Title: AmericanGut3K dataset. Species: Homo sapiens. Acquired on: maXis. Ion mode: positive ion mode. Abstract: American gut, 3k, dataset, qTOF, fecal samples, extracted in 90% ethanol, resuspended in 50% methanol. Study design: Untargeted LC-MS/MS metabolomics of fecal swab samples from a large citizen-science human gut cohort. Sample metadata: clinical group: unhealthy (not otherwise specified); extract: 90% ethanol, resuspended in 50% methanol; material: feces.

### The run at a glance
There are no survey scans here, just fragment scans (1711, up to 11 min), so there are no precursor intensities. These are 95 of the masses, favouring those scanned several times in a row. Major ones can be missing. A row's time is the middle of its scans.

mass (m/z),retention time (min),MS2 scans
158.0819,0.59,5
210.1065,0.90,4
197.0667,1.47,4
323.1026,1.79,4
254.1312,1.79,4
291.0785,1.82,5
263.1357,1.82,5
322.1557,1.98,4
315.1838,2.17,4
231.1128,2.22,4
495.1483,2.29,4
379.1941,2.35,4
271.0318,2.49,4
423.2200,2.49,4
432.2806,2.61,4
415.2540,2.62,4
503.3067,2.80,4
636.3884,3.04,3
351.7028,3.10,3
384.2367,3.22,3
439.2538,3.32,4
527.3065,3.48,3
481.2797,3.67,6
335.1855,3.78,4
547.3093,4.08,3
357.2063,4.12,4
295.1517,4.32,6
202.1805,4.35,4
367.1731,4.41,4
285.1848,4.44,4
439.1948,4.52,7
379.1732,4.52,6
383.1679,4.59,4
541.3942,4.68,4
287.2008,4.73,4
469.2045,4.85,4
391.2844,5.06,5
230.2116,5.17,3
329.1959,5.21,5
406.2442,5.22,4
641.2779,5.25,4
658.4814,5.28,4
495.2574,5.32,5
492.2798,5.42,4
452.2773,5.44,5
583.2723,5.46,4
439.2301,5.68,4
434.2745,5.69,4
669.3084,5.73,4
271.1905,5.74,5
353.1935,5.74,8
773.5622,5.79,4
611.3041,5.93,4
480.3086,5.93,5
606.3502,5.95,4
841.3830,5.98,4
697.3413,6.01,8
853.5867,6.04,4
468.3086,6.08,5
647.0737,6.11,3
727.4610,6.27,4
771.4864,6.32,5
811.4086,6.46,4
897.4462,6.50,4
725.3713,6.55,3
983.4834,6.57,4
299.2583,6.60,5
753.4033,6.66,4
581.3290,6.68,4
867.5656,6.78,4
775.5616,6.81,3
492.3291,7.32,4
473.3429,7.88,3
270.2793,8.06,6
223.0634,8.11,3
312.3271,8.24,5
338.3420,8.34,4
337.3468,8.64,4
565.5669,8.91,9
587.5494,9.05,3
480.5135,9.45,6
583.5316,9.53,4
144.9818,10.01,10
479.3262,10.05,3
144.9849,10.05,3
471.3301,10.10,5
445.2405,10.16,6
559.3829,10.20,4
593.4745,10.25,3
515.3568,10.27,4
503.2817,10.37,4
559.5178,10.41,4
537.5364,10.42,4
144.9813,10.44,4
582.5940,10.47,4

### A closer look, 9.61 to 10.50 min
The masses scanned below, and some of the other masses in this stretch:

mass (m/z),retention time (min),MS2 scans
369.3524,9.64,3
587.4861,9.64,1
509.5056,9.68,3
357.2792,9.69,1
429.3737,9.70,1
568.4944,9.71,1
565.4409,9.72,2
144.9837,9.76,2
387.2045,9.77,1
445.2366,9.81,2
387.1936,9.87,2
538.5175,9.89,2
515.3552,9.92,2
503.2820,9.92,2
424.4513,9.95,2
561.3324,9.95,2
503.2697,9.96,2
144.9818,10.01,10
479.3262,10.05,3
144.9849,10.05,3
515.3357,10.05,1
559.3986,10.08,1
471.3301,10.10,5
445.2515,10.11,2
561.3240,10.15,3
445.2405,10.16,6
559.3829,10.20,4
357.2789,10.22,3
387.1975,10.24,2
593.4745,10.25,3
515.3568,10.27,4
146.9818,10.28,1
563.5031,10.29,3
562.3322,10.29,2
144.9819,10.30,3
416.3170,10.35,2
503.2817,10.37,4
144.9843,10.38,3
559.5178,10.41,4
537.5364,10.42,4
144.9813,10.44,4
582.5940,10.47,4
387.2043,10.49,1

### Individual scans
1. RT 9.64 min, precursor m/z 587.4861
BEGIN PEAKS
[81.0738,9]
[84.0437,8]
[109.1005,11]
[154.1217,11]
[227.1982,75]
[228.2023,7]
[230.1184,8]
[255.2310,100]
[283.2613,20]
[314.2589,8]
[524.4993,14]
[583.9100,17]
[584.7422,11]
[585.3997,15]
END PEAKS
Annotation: Tentative composition C34H67O7+.

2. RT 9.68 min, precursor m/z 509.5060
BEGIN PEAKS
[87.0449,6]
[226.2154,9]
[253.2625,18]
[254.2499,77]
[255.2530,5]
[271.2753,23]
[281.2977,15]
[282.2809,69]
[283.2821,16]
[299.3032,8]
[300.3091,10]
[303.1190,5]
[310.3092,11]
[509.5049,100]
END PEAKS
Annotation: Tentative composition C32H65N2O2+. This scan alone may not settle the call.

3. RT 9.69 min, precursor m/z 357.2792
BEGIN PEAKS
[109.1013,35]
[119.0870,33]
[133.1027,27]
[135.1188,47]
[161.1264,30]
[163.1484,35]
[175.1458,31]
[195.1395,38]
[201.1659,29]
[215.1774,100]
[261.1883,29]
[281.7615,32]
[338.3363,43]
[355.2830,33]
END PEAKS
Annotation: Fragments with one fitting formula: 163.1484 C12H19+, 109.1013 C8H13+.

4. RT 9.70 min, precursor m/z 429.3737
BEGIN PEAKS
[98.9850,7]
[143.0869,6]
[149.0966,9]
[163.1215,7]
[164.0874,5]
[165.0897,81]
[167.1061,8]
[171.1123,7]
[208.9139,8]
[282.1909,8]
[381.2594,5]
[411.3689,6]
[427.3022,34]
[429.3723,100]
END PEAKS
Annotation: Tentative composition C29H49O2+.
Peaks:
149.0966 C10H13O+
165.0897 C10H13O2+
167.1061 C10H15O2+
429.3723 C29H49O2+ precursor

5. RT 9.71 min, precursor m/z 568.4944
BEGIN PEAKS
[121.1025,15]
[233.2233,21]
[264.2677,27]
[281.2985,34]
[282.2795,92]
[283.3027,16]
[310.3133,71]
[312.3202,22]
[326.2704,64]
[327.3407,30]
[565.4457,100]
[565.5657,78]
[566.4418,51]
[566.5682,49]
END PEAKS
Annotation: Tentative composition C34H66NO5+. Some main peaks are unassigned, so the spectrum may be mixed.

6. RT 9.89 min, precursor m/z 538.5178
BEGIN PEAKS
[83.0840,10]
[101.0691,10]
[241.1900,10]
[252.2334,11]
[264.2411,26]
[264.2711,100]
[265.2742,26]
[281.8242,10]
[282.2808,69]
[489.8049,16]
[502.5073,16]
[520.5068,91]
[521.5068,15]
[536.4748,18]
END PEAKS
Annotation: The ion is C34H68NO3+.

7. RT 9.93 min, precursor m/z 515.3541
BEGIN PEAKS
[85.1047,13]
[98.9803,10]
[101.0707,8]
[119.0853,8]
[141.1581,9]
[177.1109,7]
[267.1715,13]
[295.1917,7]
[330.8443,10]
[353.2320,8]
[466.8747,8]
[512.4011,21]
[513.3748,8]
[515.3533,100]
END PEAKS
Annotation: Tentative composition C28H51O8+. This scan alone may not settle the call.

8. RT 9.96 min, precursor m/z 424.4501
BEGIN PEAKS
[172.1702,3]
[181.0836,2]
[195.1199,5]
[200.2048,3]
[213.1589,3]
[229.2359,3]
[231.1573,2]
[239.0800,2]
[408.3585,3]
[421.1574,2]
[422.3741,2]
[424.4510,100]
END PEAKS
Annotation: Tentative composition C28H58NO+. This scan alone may not settle the call.

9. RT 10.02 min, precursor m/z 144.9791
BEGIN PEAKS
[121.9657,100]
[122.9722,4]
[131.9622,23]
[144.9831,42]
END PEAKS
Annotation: Reads as inorganic or metal-containing ion. This scan alone may not settle the call.

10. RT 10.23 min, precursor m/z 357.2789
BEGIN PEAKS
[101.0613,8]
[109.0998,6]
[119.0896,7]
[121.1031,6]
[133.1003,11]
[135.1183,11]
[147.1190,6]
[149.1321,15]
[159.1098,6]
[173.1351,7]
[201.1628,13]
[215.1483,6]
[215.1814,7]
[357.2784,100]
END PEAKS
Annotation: The ion is C24H37O2+.

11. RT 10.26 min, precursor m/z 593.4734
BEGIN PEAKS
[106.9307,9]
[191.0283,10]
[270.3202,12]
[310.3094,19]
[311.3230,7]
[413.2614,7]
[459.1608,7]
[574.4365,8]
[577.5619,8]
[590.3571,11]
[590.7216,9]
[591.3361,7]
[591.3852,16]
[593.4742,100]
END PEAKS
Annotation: Tentative composition C36H65O6+. This scan alone may not settle the call.

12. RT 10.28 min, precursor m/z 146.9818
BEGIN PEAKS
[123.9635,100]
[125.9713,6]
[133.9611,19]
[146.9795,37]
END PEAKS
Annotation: Reads as inorganic or metal-containing ion.

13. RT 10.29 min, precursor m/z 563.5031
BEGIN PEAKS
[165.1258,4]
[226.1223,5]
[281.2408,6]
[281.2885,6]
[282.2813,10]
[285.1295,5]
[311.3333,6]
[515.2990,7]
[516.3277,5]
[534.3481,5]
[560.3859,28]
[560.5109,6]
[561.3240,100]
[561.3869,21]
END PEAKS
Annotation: The ion is C36H67O4+. This scan alone may not settle the call. Some main peaks are unassigned, so the spectrum may be mixed.

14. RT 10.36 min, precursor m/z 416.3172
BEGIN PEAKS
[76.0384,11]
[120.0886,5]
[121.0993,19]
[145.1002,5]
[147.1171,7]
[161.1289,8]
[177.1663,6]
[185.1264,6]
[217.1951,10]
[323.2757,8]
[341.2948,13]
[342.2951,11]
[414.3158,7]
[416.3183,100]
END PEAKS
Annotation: Fragments with one fitting formula: 147.1171 C11H15+, 145.1002 C11H13+, 76.0384 C2H6NO2+.

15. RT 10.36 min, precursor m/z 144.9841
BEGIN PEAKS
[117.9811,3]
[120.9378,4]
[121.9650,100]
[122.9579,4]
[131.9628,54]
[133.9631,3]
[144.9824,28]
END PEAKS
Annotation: Tentative composition C5H2N2NaS+. This scan alone may not settle the call. Some main peaks are unassigned, so the spectrum may be mixed.

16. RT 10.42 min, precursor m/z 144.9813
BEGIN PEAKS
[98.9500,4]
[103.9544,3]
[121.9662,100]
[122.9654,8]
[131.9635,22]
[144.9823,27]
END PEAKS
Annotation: Reads as inorganic or metal-containing ion.

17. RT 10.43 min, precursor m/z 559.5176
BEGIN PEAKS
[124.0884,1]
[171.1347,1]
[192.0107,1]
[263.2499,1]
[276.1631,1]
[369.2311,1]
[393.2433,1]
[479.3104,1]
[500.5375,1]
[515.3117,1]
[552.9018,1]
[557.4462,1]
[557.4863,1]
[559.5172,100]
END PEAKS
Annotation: Tentative composition C34H68N2NaO2+. Another ion of the same compound would help confirm this.

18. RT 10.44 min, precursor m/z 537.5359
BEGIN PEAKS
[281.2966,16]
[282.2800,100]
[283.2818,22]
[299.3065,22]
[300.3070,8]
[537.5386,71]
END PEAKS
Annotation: Formula candidates: C34H69N2O2+ 0.49.

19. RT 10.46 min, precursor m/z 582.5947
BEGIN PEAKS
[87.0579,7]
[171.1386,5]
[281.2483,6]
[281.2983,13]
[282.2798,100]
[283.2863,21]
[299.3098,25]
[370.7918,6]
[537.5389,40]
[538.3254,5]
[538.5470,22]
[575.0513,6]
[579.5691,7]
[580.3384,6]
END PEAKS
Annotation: [M+NH4]+ of C36H72N2O2; a weak lead is N-[2-(hexadecanoylamino)ethyl]octadecanamide, CCCCCCCCCCCCCCCCCC(=O)NCCNC(=O)CCCCCCCCCCCCCCC or something close to it. This scan alone may not settle the call.
Peaks:
171.1386 C10H19O2+
281.2483 C18H33O2+
282.2798 C18H36NO+

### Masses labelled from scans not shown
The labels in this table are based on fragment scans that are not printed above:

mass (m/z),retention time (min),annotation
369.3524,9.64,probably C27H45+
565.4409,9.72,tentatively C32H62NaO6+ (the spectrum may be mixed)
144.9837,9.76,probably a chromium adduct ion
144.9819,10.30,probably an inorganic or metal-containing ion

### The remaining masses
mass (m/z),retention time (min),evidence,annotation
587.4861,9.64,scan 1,tentatively C34H67O7+
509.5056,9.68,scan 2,tentatively C32H65N2O2+
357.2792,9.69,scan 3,unassigned
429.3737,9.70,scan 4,tentatively C29H49O2+
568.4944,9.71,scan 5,tentatively C34H66NO5+ (the spectrum may be mixed)
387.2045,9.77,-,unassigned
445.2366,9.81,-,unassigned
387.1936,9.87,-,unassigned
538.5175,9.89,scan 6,probably C34H68NO3+
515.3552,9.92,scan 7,tentatively C28H51O8+
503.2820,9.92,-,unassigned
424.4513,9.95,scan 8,tentatively C28H58NO+
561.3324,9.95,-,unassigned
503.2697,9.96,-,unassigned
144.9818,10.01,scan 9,probably an inorganic or metal-containing ion
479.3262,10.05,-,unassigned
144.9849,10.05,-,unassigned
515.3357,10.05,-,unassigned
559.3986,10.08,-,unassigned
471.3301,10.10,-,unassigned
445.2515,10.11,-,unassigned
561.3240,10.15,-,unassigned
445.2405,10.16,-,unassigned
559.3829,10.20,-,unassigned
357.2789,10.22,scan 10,probably C24H37O2+
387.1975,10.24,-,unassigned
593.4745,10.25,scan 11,tentatively C36H65O6+
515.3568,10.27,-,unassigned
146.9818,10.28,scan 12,probably an inorganic or metal-containing ion
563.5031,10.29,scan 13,probably C36H67O4+ (the spectrum may be mixed)
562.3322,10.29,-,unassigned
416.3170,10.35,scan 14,unassigned
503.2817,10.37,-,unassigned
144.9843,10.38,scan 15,tentatively C5H2N2NaS+ (the spectrum may be mixed)
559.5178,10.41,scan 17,tentatively C34H68N2NaO2+
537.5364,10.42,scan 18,unassigned
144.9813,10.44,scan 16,probably an inorganic or metal-containing ion
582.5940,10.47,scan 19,"tentatively N-[2-(hexadecanoylamino)ethyl]octadecanamide or an isomer, C36H72N2O2 [M+NH4]+, usually a lab contaminant"
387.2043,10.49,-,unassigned